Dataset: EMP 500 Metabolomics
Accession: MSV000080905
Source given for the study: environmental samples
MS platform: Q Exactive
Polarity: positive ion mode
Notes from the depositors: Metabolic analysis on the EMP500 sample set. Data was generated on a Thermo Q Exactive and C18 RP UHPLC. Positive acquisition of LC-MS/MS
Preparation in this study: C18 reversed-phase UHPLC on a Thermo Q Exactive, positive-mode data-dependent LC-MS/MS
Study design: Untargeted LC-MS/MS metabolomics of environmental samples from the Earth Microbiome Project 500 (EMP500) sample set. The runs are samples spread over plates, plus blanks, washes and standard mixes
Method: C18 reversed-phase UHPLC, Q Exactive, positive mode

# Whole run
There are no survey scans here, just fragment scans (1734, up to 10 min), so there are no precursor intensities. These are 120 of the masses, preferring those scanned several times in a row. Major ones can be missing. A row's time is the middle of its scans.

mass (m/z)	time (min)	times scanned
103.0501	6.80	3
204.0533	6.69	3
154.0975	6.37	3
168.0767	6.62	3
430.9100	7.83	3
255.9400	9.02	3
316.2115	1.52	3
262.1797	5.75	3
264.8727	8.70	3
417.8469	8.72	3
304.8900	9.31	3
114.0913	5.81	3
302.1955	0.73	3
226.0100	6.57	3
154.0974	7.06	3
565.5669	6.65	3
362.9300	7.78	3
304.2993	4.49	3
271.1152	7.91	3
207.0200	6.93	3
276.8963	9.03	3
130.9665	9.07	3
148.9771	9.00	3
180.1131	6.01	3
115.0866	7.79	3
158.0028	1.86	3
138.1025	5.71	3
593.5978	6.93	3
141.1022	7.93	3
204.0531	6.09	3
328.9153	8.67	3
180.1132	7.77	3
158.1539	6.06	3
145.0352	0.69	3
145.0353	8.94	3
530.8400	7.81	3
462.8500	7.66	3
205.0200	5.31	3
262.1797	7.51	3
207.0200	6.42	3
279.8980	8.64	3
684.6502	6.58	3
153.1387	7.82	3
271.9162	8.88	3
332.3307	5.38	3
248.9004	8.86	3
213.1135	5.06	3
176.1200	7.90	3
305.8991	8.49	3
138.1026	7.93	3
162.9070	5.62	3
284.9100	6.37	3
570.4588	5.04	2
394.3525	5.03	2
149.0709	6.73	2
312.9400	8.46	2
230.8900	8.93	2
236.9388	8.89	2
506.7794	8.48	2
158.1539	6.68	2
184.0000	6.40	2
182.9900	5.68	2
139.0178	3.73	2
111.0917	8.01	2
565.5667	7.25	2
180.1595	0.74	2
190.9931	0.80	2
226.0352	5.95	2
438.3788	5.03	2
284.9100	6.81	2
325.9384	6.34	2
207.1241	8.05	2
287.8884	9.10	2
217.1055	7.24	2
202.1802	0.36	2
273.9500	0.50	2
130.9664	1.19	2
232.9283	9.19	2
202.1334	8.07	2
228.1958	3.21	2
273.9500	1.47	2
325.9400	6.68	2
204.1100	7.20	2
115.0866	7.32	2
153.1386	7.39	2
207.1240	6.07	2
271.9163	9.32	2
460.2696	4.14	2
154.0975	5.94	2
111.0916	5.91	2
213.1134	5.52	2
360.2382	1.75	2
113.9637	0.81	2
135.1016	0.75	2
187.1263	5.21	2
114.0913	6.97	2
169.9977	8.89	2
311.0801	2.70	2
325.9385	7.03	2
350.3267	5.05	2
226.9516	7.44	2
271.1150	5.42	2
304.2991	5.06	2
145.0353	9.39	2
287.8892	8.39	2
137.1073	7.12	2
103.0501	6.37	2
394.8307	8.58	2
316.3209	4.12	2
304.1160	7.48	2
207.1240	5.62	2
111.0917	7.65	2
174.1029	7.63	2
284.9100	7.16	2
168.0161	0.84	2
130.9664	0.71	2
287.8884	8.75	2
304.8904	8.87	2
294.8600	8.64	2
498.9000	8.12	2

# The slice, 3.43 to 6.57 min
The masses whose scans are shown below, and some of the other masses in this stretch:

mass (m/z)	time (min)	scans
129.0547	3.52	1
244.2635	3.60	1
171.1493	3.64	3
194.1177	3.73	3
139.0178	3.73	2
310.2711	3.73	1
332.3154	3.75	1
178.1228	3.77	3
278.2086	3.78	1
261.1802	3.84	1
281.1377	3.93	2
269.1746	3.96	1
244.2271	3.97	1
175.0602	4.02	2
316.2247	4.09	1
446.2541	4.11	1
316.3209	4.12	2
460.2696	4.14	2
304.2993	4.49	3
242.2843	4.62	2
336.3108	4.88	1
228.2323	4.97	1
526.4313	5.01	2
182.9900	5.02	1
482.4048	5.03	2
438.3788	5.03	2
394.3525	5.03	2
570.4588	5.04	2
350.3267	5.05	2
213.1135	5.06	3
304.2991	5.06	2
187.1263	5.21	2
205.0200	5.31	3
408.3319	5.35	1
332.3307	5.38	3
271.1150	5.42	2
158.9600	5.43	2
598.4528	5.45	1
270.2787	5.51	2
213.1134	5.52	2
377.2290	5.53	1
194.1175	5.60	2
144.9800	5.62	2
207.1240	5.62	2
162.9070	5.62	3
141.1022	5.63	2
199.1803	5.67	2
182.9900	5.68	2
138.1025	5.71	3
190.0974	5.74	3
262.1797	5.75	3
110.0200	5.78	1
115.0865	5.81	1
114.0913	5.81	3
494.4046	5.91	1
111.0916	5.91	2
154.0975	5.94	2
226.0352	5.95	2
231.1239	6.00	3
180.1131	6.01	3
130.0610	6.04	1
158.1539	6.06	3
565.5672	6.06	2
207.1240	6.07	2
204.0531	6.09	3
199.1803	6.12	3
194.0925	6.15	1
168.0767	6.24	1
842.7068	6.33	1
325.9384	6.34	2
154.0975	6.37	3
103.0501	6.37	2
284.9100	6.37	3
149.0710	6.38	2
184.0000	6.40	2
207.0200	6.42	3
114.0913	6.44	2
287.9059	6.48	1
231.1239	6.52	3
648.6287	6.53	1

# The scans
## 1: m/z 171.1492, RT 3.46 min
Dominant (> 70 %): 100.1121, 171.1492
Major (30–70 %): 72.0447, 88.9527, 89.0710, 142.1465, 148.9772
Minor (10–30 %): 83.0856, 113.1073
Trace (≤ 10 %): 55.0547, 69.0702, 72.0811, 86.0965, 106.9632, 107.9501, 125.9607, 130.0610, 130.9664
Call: Likely formula C9H18N2O ([M+H]+, ion C9H19N2O+).
Ranked candidates for C9H18N2O [M+H]+:
0.33 3-Cyclohexyl-1,1-dimethylurea, CN(C)C(=O)NC1CCCCC1
0.04 1-Cyclohexyl-3-ethylurea, CCNC(=O)NC1CCCCC1
0.63 not listed
Peaks:
55.0547: C4H7+
72.0447: C3H6NO+ (loss of C6H13N)
72.0811: C4H10N+ (loss of C5H9NO)
83.0856: C6H11+ (loss of C3H8N2O)
89.0710: C3H9N2O+ (loss of C6H10)
100.1121: C6H14N+ (loss of C3H5NO)
113.1073: C6H13N2+ (loss of C3H6O)
171.1492: precursor

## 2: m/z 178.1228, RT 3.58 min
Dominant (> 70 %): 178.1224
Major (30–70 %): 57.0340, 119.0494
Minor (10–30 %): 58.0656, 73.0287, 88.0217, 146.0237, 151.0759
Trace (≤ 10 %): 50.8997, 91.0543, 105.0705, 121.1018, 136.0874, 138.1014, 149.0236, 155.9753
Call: Likely formula C11H15NO ([M+H]+, ion C11H16NO+).
Peaks:
57.0340: C3H5O+
58.0656: C3H8N+
91.0543: C7H7+ (loss of C4H9NO)
105.0705: C8H9+ (loss of C3H7NO)
119.0494: C8H7O+ (loss of C3H9N)
121.1018: C9H13+ (loss of C2H3NO)
178.1224: precursor

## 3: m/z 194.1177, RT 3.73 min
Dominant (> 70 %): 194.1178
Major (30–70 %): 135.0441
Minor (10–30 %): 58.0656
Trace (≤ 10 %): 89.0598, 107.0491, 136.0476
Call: Likely formula C11H16NO2 ([M]+, ion C11H16NO2+).
Ranked candidates for C11H16NO2 [M]+:
0.57 (4-carboxyphenyl)methyl-trimethylazanium, C[N+](C)(C)Cc1ccc(C(=O)O)cc1
0.06 (3-carboxyphenyl)methyl-trimethylazanium, C[N+](C)(C)Cc1cccc(C(=O)O)c1
0.37 not listed
Peaks:
58.0656: C3H8N+
107.0491: C7H7O+ (loss of C4H9NO)
135.0441: C8H7O2+ (loss of C3H9N)
194.1178: precursor

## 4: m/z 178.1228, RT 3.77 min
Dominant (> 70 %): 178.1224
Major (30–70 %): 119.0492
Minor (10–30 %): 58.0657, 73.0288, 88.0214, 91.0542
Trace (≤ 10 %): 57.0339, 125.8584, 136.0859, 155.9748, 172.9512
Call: The ion is C11H16NO+.
Ranked candidates for C11H16NO [M]+:
0.40 trimethyl(phenacyl)azanium, C[N+](C)(C)CC(=O)c1ccccc1
0.14 (2-formylphenyl)methyl-trimethylazanium, C[N+](C)(C)Cc1ccccc1C=O
0.10 (3-formylphenyl)methyl-trimethylazanium, C[N+](C)(C)Cc1cccc(C=O)c1
0.03 (4-formylphenyl)methyl-trimethylazanium, C[N+](C)(C)Cc1ccc(C=O)cc1
0.33 not listed
Peaks:
57.0339: C3H5O+
58.0657: C3H8N+
91.0542: C7H7+ (loss of C4H9NO)
119.0492: C8H7O+ (loss of C3H9N)
178.1224: precursor

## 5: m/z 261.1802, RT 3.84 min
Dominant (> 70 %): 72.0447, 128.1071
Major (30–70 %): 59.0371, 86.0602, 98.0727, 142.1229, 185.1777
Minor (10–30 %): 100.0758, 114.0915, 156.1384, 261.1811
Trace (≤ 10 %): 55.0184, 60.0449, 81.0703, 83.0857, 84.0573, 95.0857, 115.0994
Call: Likely formula C12H24N2O4 ([M+H]+, ion C12H25N2O4+).
Peaks:
55.0184: C3H3O+
60.0449: C2H6NO+
72.0447: C3H6NO+
81.0703: C6H9+
83.0857: C6H11+
86.0602: C4H8NO+
95.0857: C7H11+
100.0758: C5H10NO+
114.0915: C6H12NO+
128.1071: C7H14NO+
142.1229: C8H16NO+
156.1384: C9H18NO+
261.1811: precursor

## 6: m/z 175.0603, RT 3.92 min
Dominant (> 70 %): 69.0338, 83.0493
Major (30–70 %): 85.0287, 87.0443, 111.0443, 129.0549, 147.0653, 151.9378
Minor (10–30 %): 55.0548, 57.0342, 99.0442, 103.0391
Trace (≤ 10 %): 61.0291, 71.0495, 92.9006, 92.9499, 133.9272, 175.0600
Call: The ion is C7H11O5+.
Peaks:
55.0548: C4H7+
57.0342: C3H5O+
61.0291: C2H5O2+
69.0338: C4H5O+
71.0495: C4H7O+
83.0493: C5H7O+ (loss of C2H4O4)
85.0287: C4H5O2+ (loss of C3H6O3)
87.0443: C4H7O2+ (loss of C3H4O3)
99.0442: C5H7O2+ (loss of C2H4O3)
103.0391: C4H7O3+ (loss of C3H4O2)
111.0443: C6H7O2+ (loss of CH2O2 + H2O)
129.0549: C6H9O3+ (loss of CH2O2)
147.0653: C6H11O4+ (loss of CO)
175.0600: precursor

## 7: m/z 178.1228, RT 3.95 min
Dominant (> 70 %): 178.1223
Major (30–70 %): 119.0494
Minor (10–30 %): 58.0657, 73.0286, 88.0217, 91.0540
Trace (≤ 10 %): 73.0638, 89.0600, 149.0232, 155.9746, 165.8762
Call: The ion is C11H16NO+.
Ranked candidates for C11H16NO [M]+:
0.40 trimethyl(phenacyl)azanium, C[N+](C)(C)CC(=O)c1ccccc1
0.14 (2-formylphenyl)methyl-trimethylazanium, C[N+](C)(C)Cc1ccccc1C=O
0.10 (3-formylphenyl)methyl-trimethylazanium, C[N+](C)(C)Cc1cccc(C=O)c1
0.03 (4-formylphenyl)methyl-trimethylazanium, C[N+](C)(C)Cc1ccc(C=O)cc1
0.33 not listed
Peaks:
58.0657: C3H8N+
91.0540: C7H7+ (loss of C4H9NO)
119.0494: C8H7O+ (loss of C3H9N)
178.1223: precursor

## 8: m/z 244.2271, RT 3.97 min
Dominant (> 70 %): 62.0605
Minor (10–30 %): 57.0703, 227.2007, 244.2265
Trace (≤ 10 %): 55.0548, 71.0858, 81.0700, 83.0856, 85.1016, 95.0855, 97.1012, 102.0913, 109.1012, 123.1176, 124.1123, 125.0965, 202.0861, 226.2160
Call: Neutral formula C14H29NO2 ([M+H]+); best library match N-lauroylethanolamine, SMILES CCCCCCCCCCCC(=O)NCCO. Branching and double-bond position are not determined by this spectrum. Class: Organic nitrogen compounds / Organonitrogen compounds.
Peaks:
55.0548: C4H7+
57.0703: C4H9+
62.0605: C2H8NO+
71.0858: C5H11+
81.0700: C6H9+
95.0855: C7H11+
109.1012: C8H13+
226.2160: C14H28NO+ (loss of H2O)
227.2007: C14H27O2+ (loss of NH3)
244.2265: precursor

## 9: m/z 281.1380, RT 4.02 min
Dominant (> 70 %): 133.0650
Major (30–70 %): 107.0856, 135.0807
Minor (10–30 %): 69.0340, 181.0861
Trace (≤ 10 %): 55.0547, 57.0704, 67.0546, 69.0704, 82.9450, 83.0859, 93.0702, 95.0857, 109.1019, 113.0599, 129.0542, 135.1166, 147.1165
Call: The ion is C15H21O5+.
Peaks:
55.0547: C4H7+
57.0704: C4H9+
67.0546: C5H7+
69.0340: C4H5O+
69.0704: C5H9+
83.0859: C6H11+
93.0702: C7H9+
95.0857: C7H11+
107.0856: C8H11+
109.1019: C8H13+
129.0542: C6H9O3+
133.0650: C9H9O+
135.0807: C9H11O+
135.1166: C10H15+
181.0861: C10H13O3+

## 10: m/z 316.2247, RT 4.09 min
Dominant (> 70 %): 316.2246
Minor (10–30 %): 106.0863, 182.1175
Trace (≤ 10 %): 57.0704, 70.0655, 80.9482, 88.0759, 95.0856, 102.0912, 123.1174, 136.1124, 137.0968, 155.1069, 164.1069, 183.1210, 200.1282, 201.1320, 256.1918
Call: The ion is C18H31NNaO2+. Another ion of the same compound would help confirm this.
Peaks:
57.0704: C4H9+
70.0655: C4H8N+
88.0759: C4H10NO+
95.0856: C7H11+
102.0912: C5H12NO+
106.0863: C4H12NO2+
123.1174: C9H15+
136.1124: C9H14N+
137.0968: C9H13O+
155.1069: C9H15O2+
164.1069: C10H14NO+
182.1175: C10H16NO2+
316.2246: precursor

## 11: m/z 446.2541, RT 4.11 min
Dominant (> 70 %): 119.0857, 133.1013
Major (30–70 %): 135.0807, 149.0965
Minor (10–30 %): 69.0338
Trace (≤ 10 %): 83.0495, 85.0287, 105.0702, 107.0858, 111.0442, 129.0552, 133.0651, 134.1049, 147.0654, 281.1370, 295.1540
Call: Likely formula C25H32O6 ([M+NH4]+, ion C25H36NO6+).
Ranked candidates for C25H32O6 [M+NH4]+:
0.12 Cc1ccc(C2OC3COC(c4ccc(C(C)C)cc4)OC3C(C(O)CO)O2)cc1C
0.04 Cc1ccc(C2OCC3OC(c4ccc(C(C)C)cc4)OC(C(O)CO)C3O2)cc1C
0.84 not listed
Peaks:
69.0338: C4H5O+
83.0495: C5H7O+
85.0287: C4H5O2+
107.0858: C8H11+
119.0857: C9H11+
129.0552: C6H9O3+
133.0651: C9H9O+
133.1013: C10H13+
135.0807: C9H11O+
149.0965: C10H13O+

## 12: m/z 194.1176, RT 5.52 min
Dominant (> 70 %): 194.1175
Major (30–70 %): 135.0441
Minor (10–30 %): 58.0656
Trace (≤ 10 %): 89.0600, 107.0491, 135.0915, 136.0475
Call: Likely formula C11H16NO2 ([M]+, ion C11H16NO2+).
Ranked candidates for C11H16NO2 [M]+:
0.57 (4-carboxyphenyl)methyl-trimethylazanium, C[N+](C)(C)Cc1ccc(C(=O)O)cc1
0.06 (3-carboxyphenyl)methyl-trimethylazanium, C[N+](C)(C)Cc1cccc(C(=O)O)c1
0.37 not listed
Peaks:
58.0656: C3H8N+
107.0491: C7H7O+ (loss of C4H9NO)
135.0441: C8H7O2+ (loss of C3H9N)
194.1175: precursor

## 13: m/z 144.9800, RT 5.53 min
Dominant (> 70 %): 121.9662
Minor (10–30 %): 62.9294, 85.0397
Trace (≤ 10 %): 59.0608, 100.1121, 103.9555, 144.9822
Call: Reads as inorganic or metal-containing ion. A better scan would help confirm this.

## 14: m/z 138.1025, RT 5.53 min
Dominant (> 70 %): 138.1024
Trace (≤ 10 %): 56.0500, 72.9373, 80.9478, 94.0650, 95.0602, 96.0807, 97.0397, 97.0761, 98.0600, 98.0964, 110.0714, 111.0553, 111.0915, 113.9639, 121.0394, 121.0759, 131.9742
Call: Tentative composition C7H12N3+.
Peaks:
56.0500: C3H6N+ (loss of C4H6N2)
94.0650: C6H8N+ (loss of CH4N2)
95.0602: C5H7N2+ (loss of C2H5N)
96.0807: C6H10N+ (loss of CH2N2)
97.0761: C5H9N2+ (loss of C2H3N)
98.0964: C6H12N+ (loss of CN2)
110.0714: C5H8N3+ (loss of C2H4)
111.0915: C6H11N2+ (loss of HCN)
121.0759: C7H9N2+ (loss of NH3)
138.1024: precursor

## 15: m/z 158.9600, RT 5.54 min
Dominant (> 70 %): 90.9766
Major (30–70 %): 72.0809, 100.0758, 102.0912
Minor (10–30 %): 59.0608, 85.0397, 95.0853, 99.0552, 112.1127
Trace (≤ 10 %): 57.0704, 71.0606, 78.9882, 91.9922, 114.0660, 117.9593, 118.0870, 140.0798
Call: Reads as inorganic or metal-containing ion. A better scan would help confirm this.

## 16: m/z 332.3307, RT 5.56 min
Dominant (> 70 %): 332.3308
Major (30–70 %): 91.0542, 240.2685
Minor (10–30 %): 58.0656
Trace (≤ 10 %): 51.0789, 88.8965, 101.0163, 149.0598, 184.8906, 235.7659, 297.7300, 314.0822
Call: Likely Benzyl-dimethyl-tetradecylammonium, CCCCCCCCCCCCCC[N+](C)(C)Cc1ccccc1 or a close isomer (C23H42N, [M]+). Likely class: Benzene and substituted derivatives.
Peaks:
58.0656: C3H8N+
91.0542: C7H7+
240.2685: C16H34N+ (loss of C7H8)
332.3308: precursor

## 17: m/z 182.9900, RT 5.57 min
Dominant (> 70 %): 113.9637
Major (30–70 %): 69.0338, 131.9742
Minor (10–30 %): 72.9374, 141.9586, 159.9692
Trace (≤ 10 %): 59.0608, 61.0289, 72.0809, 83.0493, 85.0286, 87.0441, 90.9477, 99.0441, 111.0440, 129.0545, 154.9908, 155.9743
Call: Reads as inorganic or metal-containing ion. A better scan would help confirm this.

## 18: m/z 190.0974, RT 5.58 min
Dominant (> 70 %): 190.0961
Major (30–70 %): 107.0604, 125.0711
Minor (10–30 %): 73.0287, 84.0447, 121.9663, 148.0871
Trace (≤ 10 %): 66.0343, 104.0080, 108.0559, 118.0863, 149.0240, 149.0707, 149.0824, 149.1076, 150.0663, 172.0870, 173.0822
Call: Likely formula C10H11N3O ([M+H]+, ion C10H12N3O+).
Ranked candidates for C10H11N3O [M+H]+:
0.12 Cc1cc(C)n2c(=O)cc(C)nc2n1 (in silico)
0.88 not listed
Peaks:
66.0343: C4H4N+
84.0447: C4H6NO+
107.0604: C6H7N2+ (loss of C4H5NO)
108.0559: C5H6N3+ (loss of C5H6O)
125.0711: C6H9N2O+ (loss of C4H3N)
148.0871: C8H10N3+ (loss of C2H2O)
149.0707: C8H9N2O+ (loss of C2H3N)
150.0663: C7H8N3O+ (loss of C3H4)
172.0870: C10H10N3+ (loss of H2O)
190.0961: precursor

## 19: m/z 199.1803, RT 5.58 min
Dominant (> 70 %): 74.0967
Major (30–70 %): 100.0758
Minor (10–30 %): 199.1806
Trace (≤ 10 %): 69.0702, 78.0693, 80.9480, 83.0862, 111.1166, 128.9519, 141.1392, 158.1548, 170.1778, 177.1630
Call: Likely formula C11H22N2O ([M+H]+, ion C11H23N2O+).
Ranked candidates for C11H22N2O [M+H]+:
0.36 3-cyclohexyl-1,1-diethylurea, CCN(CC)C(=O)NC1CCCCC1
0.64 not listed
Peaks:
74.0967: C4H12N+
100.0758: C5H10NO+ (loss of C6H13N)
141.1392: C8H17N2+ (loss of C3H6O)
158.1548: C9H20NO+ (loss of C2H3N)
199.1806: precursor

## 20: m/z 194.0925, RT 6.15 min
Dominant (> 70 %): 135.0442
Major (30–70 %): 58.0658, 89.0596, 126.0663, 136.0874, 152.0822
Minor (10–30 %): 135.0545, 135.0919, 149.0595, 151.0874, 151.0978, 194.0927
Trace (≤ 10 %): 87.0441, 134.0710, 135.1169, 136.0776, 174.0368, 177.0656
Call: Tentative composition C9H12N3O2+.
Peaks:
58.0658: C3H8N+
87.0441: C4H7O2+
126.0663: C5H8N3O+ (loss of C4H4O)
134.0710: C7H8N3+ (loss of C2H4O2)
135.0442: C8H7O2+ (loss of CH5N3)
135.0545: C7H7N2O+ (loss of C2H5NO)
135.0919: C8H11N2+ (loss of CHNO2)
136.0874: C7H10N3+ (loss of C2H2O2)
151.0874: C8H11N2O+ (loss of HNCO)
152.0822: C7H10N3O+ (loss of C2H2O)
177.0656: C9H9N2O2+ (loss of NH3)
194.0927: precursor

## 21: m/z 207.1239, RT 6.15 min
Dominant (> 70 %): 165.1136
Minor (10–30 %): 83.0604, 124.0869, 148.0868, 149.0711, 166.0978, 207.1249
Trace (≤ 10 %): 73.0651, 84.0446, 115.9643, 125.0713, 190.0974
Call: Likely formula C10H14N4O ([M+H]+, ion C10H15N4O+).
Peaks:
73.0651: C4H9O+
83.0604: C4H7N2+
84.0446: C4H6NO+
124.0869: C6H10N3+ (loss of C4H5NO)
125.0713: C6H9N2O+ (loss of C4H6N2)
148.0868: C8H10N3+ (loss of C2H5NO)
149.0711: C8H9N2O+ (loss of C2H6N2)
165.1136: C8H13N4+ (loss of C2H2O)
166.0978: C8H12N3O+ (loss of C2H3N)
207.1249: precursor

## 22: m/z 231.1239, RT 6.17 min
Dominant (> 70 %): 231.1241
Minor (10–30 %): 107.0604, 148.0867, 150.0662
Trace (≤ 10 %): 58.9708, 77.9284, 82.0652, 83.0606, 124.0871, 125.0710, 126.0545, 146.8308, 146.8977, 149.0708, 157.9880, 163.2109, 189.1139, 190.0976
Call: Likely formula C12H14N4O ([M+H]+, ion C12H15N4O+).
Peaks:
82.0652: C5H8N+
83.0606: C4H7N2+
107.0604: C6H7N2+
124.0871: C6H10N3+
125.0710: C6H9N2O+
148.0867: C8H10N3+ (loss of C4H5NO)
149.0708: C8H9N2O+ (loss of C4H6N2)
150.0662: C7H8N3O+ (loss of C5H7N)
189.1139: C10H13N4+ (loss of C2H2O)
190.0976: C10H12N3O+ (loss of C2H3N)
231.1241: precursor

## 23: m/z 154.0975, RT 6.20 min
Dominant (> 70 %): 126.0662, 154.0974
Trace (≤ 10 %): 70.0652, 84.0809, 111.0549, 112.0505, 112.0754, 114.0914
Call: The ion is C7H12N3O+.
Peaks:
112.0505: C4H6N3O+ (loss of C3H6)
112.0754: C6H10NO+ (loss of CH2N2)
126.0662: C5H8N3O+ (loss of C2H4)
154.0974: precursor

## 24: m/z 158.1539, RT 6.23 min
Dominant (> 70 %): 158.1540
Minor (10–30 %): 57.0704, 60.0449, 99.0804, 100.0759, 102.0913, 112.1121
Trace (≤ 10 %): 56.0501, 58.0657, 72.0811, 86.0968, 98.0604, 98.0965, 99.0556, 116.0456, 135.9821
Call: The ion is C9H20NO+.
Peaks:
56.0501: C3H6N+
57.0704: C4H9+
58.0657: C3H8N+
60.0449: C2H6NO+ (loss of C7H14)
72.0811: C4H10N+ (loss of C5H10O)
86.0968: C5H12N+ (loss of C4H8O)
98.0965: C6H12N+ (loss of C3H8O)
99.0804: C6H11O+ (loss of C3H9N)
100.0759: C5H10NO+ (loss of C4H10)
102.0913: C5H12NO+ (loss of C4H8)
112.1121: C7H14N+ (loss of C2H6O)
158.1540: precursor

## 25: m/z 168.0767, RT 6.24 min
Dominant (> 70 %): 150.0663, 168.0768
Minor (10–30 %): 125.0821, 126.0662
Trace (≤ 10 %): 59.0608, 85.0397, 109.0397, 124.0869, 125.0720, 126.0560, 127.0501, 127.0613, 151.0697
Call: Likely formula C7H9N3O2 ([M+H]+, ion C7H10N3O2+).
Ranked candidates for C7H9N3O2 [M+H]+:
0.06 N-(6-methoxypyrimidin-4-yl)acetamide, COc1cc(NC(C)=O)ncn1
0.04 CC(=O)c1c(N)nc(C)[nH]c1=O (in silico)
0.03 N-(2-methyl-6-oxo-1H-pyrimidin-4-yl)acetamide, CC(=O)Nc1cc(=O)[nH]c(C)n1 (in silico)
0.87 not listed
Peaks:
59.0608: C2H7N2+
126.0662: C5H8N3O+ (loss of C2H2O)
150.0663: C7H8N3O+ (loss of H2O)
168.0768: precursor

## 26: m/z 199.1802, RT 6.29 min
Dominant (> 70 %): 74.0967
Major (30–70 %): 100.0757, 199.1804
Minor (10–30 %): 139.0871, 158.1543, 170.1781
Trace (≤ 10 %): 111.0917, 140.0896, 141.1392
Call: Likely formula C11H22N2O ([M+H]+, ion C11H23N2O+).
Ranked candidates for C11H22N2O [M+H]+:
0.36 3-cyclohexyl-1,1-diethylurea, CCN(CC)C(=O)NC1CCCCC1
0.64 not listed
Peaks:
74.0967: C4H12N+
100.0757: C5H10NO+ (loss of C6H13N)
111.0917: C6H11N2+ (loss of C5H12O)
141.1392: C8H17N2+ (loss of C3H6O)
158.1543: C9H20NO+ (loss of C2H3N)
199.1804: precursor

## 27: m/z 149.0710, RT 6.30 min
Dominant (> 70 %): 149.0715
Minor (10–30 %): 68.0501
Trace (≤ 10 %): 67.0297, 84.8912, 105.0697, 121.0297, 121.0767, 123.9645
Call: The ion is C8H9N2O+.
Peaks:
67.0297: C3H3N2+ (loss of C5H6O)
68.0501: C4H6N+ (loss of C4H3NO)
121.0767: C7H9N2+ (loss of CO)
149.0715: precursor

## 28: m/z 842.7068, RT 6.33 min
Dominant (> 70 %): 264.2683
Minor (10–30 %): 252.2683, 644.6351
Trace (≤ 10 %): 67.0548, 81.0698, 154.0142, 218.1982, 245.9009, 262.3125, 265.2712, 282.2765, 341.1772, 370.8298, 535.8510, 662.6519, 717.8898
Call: Probably HexCer 43:1;O3, C49H95NO9, as [M+H]+.
Peaks:
252.2683: C17H34N+
264.2683: C18H34N+
644.6351: C43H82NO2+

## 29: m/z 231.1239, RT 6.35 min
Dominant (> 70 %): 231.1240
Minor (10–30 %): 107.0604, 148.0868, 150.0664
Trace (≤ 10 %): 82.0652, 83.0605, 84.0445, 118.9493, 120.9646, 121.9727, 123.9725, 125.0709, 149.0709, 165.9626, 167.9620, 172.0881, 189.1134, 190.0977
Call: Likely formula C12H14N4O ([M+H]+, ion C12H15N4O+).
Ranked candidates for C12H14N4O [M+H]+:
0.06 Cc1cc(-n2c(C)nc(C)cc2=O)nc(C)n1 (in silico)
0.04 Cc1cc(N2N=C(C3CC3)CC2=O)nc(C)n1
0.90 not listed
Peaks:
82.0652: C5H8N+
83.0605: C4H7N2+
84.0445: C4H6NO+
107.0604: C6H7N2+
125.0709: C6H9N2O+
148.0868: C8H10N3+ (loss of C4H5NO)
149.0709: C8H9N2O+ (loss of C4H6N2)
150.0664: C7H8N3O+ (loss of C5H7N)
189.1134: C10H13N4+ (loss of C2H2O)
190.0977: C10H12N3O+ (loss of C2H3N)
231.1240: precursor

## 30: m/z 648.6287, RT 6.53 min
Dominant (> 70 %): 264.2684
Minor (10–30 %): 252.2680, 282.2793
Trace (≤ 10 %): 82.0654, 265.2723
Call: Lipid: Cer 18:1;O2/24:1 (C42H81NO3, [M+H]+). Double-bond positions are not determined.
Peaks:
252.2680: C17H34N+
264.2684: C18H34N+
282.2793: C18H36NO+

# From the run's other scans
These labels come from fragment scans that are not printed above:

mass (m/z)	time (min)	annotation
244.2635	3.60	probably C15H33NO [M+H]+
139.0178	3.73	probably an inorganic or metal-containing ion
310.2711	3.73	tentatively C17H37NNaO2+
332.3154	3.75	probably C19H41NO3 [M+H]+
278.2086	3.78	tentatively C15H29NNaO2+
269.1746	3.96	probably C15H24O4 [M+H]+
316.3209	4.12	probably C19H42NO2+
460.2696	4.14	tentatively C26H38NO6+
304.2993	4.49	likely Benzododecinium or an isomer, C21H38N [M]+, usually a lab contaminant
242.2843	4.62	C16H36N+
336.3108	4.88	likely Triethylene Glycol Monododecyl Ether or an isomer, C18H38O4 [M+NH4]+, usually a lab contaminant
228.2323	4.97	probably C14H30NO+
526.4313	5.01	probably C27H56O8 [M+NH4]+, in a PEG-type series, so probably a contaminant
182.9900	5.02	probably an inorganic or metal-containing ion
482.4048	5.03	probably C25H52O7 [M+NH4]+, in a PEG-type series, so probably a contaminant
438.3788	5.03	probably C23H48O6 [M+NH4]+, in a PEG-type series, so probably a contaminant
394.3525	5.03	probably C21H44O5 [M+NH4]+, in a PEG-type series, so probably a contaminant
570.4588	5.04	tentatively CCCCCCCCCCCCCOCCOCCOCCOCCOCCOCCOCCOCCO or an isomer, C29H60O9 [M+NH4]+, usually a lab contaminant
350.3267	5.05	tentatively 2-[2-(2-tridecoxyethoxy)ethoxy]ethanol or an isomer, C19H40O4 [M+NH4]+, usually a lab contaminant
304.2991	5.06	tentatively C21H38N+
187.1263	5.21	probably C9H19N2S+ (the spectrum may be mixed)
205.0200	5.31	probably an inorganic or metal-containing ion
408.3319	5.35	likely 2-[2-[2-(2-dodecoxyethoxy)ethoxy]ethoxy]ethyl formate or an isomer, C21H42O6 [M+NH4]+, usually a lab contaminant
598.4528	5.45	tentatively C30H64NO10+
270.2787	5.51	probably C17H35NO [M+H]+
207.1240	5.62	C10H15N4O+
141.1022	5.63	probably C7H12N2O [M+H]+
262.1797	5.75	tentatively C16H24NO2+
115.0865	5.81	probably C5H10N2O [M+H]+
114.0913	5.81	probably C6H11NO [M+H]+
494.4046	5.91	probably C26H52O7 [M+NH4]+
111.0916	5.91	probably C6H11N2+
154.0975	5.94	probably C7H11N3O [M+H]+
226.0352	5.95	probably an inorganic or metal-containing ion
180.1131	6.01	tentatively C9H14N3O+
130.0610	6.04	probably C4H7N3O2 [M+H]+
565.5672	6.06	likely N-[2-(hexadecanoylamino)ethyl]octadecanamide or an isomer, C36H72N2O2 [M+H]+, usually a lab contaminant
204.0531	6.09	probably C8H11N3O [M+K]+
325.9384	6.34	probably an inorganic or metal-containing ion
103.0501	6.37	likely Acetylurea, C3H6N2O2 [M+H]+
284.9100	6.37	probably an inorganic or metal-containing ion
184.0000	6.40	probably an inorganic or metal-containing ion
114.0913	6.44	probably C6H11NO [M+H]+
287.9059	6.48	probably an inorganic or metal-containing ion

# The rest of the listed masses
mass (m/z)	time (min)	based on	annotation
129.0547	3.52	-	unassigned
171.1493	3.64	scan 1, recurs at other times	probably C9H18N2O [M+H]+ (perhaps background, or a peak's tail)
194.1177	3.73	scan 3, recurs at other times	probably C11H16NO2 [M]+ (perhaps background, or a peak's tail)
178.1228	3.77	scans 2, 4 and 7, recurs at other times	probably C11H15NO [M+H]+ (perhaps background, or a peak's tail)
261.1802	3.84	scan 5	probably C12H24N2O4 [M+H]+
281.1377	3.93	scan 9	C15H21O5+
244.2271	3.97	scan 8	putatively N-lauroylethanolamine or an isomer, C14H29NO2 [M+H]+
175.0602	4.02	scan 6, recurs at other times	C7H11O5+ (perhaps background, or a peak's tail)
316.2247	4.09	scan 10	probably C18H31NNaO2+
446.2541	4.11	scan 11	probably C25H32O6 [M+NH4]+
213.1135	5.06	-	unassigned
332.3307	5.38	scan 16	likely Benzyl-dimethyl-tetradecylammonium or an isomer, C23H42N [M]+, usually a lab contaminant
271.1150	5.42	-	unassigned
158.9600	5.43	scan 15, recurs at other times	probably an inorganic or metal-containing ion (perhaps background, or a peak's tail)
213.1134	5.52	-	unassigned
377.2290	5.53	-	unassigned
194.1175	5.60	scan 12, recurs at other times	probably C11H16NO2 [M]+ (perhaps background, or a peak's tail)
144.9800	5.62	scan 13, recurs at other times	probably an inorganic or metal-containing ion (perhaps background, or a peak's tail)
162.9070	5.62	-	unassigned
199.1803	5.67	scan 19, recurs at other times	probably C11H22N2O [M+H]+ (perhaps background, or a peak's tail)
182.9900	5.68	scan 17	probably an inorganic or metal-containing ion
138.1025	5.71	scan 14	tentatively C7H12N3+
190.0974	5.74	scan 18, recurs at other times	probably C10H11N3O [M+H]+ (perhaps background, or a peak's tail)
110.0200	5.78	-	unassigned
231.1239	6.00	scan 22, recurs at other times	probably C12H14N4O [M+H]+ (perhaps background, or a peak's tail)
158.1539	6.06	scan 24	C9H20NO+
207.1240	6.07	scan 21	probably C10H14N4O [M+H]+
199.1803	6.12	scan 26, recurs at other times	probably C11H22N2O [M+H]+ (perhaps background, or a peak's tail)
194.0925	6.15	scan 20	tentatively C9H12N3O2+
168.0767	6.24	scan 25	probably C7H9N3O2 [M+H]+
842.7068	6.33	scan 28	likely HexCer 43:1;O3, C49H95NO9 [M+H]+
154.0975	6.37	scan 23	C7H12N3O+
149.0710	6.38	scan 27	C8H9N2O+
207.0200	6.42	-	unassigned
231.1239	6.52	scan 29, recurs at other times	probably C12H14N4O [M+H]+ (perhaps background, or a peak's tail)
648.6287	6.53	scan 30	Cer 18:1;O2/24:1, C42H81NO3 [M+H]+